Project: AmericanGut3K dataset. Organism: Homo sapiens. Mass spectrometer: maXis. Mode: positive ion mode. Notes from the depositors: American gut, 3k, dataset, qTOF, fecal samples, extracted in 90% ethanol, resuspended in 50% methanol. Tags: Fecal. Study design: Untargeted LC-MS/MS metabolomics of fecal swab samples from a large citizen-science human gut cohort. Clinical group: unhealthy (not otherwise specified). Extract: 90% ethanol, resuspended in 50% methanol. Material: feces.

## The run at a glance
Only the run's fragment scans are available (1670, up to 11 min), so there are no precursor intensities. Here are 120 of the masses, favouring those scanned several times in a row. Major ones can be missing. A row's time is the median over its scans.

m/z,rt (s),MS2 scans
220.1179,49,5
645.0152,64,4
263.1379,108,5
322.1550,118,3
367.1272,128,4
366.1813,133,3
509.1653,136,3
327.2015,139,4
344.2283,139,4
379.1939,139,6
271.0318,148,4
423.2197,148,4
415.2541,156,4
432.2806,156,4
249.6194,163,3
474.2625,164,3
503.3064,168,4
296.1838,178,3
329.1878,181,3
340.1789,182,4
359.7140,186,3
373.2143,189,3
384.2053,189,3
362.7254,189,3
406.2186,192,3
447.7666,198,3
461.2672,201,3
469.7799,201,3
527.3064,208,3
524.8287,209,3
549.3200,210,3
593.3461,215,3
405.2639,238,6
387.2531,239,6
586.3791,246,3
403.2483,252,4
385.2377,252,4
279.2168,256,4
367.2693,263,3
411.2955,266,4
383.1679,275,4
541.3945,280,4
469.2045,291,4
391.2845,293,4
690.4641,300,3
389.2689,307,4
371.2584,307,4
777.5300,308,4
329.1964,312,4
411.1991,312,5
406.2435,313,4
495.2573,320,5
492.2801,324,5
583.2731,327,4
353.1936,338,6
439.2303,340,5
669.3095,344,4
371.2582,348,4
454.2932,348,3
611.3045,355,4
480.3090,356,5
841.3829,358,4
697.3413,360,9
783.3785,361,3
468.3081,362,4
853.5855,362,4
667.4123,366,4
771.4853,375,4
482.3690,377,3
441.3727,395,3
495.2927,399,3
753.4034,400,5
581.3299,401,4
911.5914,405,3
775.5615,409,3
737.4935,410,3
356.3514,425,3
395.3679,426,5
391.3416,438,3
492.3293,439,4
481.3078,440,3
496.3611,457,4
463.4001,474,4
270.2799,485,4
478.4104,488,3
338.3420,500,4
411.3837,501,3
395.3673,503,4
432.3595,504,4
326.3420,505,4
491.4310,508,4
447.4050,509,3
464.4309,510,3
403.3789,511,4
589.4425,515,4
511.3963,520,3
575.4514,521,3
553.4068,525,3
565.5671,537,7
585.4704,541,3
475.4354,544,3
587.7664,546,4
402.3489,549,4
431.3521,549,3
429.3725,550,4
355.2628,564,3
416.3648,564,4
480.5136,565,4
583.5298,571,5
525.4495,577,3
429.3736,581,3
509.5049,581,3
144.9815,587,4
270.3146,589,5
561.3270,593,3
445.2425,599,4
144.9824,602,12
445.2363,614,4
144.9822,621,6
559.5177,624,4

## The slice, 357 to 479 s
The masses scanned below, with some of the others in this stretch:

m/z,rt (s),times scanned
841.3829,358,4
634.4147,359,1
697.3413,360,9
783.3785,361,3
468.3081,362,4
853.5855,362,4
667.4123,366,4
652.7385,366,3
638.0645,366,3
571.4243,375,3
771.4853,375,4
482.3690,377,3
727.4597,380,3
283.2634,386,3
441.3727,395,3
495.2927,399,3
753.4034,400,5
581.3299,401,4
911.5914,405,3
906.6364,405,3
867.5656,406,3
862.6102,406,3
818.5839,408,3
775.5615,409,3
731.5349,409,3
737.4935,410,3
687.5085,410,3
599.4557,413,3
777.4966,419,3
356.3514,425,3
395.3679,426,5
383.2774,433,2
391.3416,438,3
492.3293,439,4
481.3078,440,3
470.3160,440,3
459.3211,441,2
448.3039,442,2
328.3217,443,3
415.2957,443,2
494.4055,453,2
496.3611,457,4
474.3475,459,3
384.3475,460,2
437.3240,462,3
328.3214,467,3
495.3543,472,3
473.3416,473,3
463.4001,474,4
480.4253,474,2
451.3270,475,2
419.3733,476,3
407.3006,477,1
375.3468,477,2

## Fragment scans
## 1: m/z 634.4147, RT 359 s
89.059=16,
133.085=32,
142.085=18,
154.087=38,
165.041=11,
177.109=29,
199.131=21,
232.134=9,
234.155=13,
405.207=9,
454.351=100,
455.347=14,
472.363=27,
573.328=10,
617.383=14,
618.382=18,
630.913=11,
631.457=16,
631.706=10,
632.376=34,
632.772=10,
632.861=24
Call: Mass differences fit C6H12O6 to 454.351. Ion formula probably C32H60NO11+. A better scan would help confirm this. Estimated probability 0.72.

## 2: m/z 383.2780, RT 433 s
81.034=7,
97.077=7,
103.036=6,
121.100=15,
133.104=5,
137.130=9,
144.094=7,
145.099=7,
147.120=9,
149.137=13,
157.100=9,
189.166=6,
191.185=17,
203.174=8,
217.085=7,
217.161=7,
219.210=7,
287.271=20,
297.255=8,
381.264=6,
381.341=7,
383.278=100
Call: Ion formula probably C22H39O5+. A better scan would help confirm this.

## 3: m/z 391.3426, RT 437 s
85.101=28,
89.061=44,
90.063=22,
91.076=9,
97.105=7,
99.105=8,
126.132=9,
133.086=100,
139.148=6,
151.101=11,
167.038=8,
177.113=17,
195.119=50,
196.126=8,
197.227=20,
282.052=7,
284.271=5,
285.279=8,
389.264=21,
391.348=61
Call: Small ions: 139.148 C10H19+, 85.101 C6H13+.

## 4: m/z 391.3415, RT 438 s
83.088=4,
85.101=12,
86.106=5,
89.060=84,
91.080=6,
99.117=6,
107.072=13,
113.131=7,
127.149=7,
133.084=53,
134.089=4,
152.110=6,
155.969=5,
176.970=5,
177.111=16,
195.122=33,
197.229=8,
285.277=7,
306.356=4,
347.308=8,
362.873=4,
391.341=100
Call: C22H47O5+; most likely C22H46O5 as [M+H]+. No structure assigned. A better scan would help confirm this. Estimated probability 0.74.
Structure candidates for C22H46O5 [M+H]+, most likely first:
  2-[2-[2-(2-tetradecoxyethoxy)ethoxy]ethoxy]ethanol, CCCCCCCCCCCCCCOCCOCCOCCOCCO, p=0.33
  2-[2-[2-(2-tetradecan-6-yloxyethoxy)ethoxy]ethoxy]ethanol, CCCCCCCCC(CCCCC)OCCOCCOCCOCCO, p=0.04
  not listed, p=0.63

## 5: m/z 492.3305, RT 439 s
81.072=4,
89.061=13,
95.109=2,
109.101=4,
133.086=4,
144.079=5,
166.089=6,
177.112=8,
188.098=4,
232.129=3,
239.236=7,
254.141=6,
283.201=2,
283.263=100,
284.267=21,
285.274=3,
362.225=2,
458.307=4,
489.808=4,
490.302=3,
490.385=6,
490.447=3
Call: Ion formula probably C28H46NO6+. A better scan would help confirm this. Estimated probability 0.75.

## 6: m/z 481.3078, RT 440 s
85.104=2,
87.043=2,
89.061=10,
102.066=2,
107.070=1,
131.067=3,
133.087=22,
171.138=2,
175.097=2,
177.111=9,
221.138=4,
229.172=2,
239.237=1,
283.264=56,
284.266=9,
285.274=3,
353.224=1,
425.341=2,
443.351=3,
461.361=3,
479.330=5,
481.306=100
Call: Ion formula probably C29H46KO3+. This ion alone may not settle the call.

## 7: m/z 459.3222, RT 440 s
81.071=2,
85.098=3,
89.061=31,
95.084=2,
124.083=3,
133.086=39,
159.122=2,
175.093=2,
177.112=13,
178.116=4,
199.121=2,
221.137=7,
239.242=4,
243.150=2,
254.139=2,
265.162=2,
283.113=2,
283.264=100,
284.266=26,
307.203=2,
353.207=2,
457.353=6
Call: Ion formula probably C27H43N2O4+. A better scan would help confirm this.

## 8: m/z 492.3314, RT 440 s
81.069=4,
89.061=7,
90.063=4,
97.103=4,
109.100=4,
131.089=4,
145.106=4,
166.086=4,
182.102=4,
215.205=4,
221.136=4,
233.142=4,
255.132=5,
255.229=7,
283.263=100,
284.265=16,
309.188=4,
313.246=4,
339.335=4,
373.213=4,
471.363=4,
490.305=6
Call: Ion formula probably C28H46NO6+. A better scan would help confirm this. Estimated probability 0.84.

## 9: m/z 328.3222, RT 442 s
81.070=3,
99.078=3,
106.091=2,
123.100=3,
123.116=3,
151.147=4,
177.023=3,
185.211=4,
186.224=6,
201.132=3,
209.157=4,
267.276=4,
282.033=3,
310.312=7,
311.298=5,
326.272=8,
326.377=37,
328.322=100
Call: Mass differences fit H2O to 310.312. Ion formula C20H42NO2+; adduct and structure open. A better scan would help confirm this.

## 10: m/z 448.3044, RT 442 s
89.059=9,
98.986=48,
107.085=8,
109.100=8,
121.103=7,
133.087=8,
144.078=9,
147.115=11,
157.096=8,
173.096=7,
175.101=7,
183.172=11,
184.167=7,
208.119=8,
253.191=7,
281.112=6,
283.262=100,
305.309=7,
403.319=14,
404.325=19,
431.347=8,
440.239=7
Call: Ion formula probably C26H42NO5+. A better scan would help confirm this.

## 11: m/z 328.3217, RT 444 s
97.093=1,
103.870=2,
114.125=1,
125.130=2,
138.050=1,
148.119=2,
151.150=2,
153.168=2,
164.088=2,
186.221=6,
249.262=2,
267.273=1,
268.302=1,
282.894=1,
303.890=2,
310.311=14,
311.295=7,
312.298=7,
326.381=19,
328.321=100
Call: Mass differences fit NH3 to 311.295, H2O to 310.311. Ion formula C20H42NO2+; adduct and structure open. A better scan would help confirm this.

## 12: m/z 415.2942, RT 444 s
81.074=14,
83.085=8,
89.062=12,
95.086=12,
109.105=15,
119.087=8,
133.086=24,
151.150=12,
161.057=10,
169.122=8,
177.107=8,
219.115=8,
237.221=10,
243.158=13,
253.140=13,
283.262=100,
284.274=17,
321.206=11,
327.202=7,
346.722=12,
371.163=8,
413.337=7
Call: Small ions: 169.122 C10H17O2+, 95.086 C7H11+, 83.085 C6H11+.

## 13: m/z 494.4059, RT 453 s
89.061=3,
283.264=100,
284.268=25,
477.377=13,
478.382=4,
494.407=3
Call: Mass differences fit NH3 to 477.377. Ion formula C26H56NO7+; adduct and structure open. Some main peaks are unassigned, so the spectrum may be mixed.

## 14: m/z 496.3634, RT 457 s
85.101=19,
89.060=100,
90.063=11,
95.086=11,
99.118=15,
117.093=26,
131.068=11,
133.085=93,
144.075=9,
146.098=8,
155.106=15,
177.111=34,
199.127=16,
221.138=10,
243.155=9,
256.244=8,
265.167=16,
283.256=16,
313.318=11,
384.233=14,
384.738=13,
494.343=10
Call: Ion formula probably C28H50NO6+. Estimated probability 0.80.

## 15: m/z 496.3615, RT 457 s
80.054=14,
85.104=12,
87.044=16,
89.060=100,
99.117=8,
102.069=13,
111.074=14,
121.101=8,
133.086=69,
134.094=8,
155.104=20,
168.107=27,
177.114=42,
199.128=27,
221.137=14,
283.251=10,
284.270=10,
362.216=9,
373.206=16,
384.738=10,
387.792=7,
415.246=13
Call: Ion formula probably C28H50NO6+. A better scan would help confirm this. Estimated probability 0.82.

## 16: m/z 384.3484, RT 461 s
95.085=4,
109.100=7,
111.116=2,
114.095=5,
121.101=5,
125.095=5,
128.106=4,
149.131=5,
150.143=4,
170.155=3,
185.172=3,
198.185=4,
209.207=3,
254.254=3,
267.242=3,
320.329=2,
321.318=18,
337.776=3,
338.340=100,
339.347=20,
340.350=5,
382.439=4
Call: C23H46NO3+; most likely C23H45NO3 as [M+H]+. No structure assigned. A better scan would help confirm this. Estimated probability 0.75.

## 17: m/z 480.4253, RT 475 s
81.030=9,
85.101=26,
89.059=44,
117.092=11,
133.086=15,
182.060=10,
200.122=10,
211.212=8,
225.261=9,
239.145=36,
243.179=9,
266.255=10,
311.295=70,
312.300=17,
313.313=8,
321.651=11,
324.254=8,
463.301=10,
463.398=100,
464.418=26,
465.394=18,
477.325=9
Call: Mass differences fit NH3 to 463.398. Ion formula probably C26H58NO6+. A better scan would help confirm this.

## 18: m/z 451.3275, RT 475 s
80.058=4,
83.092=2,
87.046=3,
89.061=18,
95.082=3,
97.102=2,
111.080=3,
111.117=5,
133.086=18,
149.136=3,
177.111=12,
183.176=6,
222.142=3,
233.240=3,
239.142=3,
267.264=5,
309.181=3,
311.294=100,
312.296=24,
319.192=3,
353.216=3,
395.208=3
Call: Tentative formulas, best first: C23H47O8+, score 0.18.

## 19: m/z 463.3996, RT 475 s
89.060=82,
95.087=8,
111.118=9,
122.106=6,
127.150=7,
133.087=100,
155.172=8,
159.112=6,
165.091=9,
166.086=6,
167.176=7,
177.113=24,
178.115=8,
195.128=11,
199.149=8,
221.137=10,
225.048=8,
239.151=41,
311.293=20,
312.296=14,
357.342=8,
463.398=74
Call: C26H55O6+; most likely C26H54O6 as [M+H]+. No structure assigned.

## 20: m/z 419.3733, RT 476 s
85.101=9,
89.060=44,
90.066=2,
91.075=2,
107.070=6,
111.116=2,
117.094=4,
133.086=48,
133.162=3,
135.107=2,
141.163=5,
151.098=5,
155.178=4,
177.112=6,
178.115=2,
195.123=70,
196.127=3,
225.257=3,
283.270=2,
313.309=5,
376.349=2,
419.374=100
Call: Ion formula C24H51O5+; adduct and structure open. Estimated probability 1.00. Class: Organooxygen compounds.

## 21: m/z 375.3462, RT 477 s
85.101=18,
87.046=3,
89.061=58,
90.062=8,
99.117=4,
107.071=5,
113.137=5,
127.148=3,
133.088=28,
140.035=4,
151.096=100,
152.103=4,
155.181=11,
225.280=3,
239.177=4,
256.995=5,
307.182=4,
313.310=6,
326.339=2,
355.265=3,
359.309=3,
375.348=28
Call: C22H47O4+; most likely C22H46O4 as [M+H]+. No structure assigned. A better scan would help confirm this. Estimated probability 0.80.
Structure candidates for C22H46O4 [M+H]+, most likely first:
  2-[2-(2-hexadecoxyethoxy)ethoxy]ethanol, CCCCCCCCCCCCCCCCOCCOCCOCCO, p=0.28
  2-[2-(2-hexadecan-6-yloxyethoxy)ethoxy]ethanol, CCCCCCCCCCC(CCCCC)OCCOCCOCCO, p=0.03
  not listed, p=0.69

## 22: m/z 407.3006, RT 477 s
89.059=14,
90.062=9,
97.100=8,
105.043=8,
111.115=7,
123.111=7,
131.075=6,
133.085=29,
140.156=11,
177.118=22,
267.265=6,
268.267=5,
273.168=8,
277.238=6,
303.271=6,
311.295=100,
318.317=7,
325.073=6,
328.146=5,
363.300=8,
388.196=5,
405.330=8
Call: Ion formula probably C21H43O7+. A better scan would help confirm this. Estimated probability 0.71.

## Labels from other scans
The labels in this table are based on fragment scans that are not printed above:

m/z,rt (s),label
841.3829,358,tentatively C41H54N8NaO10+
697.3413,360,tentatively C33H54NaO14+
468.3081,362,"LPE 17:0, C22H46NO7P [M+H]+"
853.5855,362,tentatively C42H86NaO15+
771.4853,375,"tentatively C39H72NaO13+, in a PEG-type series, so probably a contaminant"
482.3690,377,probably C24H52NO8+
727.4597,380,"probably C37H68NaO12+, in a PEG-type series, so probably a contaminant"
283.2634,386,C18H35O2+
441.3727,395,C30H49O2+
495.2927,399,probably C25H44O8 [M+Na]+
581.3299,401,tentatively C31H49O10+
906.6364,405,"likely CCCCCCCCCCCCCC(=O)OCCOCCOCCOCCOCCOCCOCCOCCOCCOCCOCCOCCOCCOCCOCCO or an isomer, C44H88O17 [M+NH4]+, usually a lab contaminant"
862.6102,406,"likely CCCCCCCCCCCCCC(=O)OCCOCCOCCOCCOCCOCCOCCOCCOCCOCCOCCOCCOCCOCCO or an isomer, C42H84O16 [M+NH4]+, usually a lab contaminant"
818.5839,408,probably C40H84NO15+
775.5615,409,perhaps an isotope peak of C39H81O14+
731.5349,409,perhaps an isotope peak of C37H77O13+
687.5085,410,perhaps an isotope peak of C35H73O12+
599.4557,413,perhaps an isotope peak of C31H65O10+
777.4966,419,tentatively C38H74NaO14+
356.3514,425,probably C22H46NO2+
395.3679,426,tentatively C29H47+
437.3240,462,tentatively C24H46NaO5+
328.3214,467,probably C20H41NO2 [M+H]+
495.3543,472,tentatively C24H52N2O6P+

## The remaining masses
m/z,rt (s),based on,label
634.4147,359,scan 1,tentatively C32H60NO11+
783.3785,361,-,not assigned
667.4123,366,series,"likely an ethoxylated polymer, one of a series with steps of C2H4O"
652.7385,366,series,"likely an ethoxylated polymer, one of a series with steps of C2H4O"
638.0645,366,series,"likely an ethoxylated polymer, one of a series with steps of C2H4O"
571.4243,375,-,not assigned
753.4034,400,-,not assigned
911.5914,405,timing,"probably [M+Na]+ of the molecule that gives 906.6364 (C44H88O17), usually a lab contaminant"
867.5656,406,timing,"probably [M+Na]+ of the molecule that gives 862.6102 (C42H84O16), usually a lab contaminant"
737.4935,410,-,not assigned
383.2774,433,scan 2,tentatively C22H39O5+
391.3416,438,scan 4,probably C22H46O5 [M+H]+
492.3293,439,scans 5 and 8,tentatively C28H46NO6+
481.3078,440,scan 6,tentatively C29H46KO3+
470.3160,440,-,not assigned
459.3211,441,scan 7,tentatively C27H43N2O4+
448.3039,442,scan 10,tentatively C26H42NO5+
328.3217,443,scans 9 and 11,probably C20H42NO2+
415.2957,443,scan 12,not assigned
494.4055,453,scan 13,probably C26H56NO7+ (the spectrum may be mixed)
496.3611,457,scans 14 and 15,tentatively C28H50NO6+
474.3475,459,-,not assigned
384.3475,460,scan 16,probably C23H45NO3 [M+H]+
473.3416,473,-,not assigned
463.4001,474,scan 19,probably C26H54O6 [M+H]+
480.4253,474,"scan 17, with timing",probably [M+NH4]+ of the molecule that gives 463.4001 (C26H54O6)
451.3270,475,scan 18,not assigned
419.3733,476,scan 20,C24H51O5+
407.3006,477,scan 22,tentatively C21H43O7+
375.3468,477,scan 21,probably C22H46O4 [M+H]+

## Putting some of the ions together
- At 405 s, 2 masses probably come from one molecule, likely CCCCCCCCCCCCCC(=O)OCCOCCOCCOCCOCCOCCOCCOCCOCCOCCOCCOCCOCCOCCOCCO or an isomer (C44H88O17), usually a lab contaminant: 906.6364 [M+NH4]+ and 911.5914 [M+Na]+.
- At 406 s, 2 masses probably come from one molecule, likely CCCCCCCCCCCCCC(=O)OCCOCCOCCOCCOCCOCCOCCOCCOCCOCCOCCOCCOCCOCCO or an isomer (C42H84O16), usually a lab contaminant: 862.6102 [M+NH4]+ and 867.5656 [M+Na]+.
- At 474 s, 2 masses probably come from one molecule, C26H54O6: 463.4001 [M+H]+ and 480.4253 [M+NH4]+.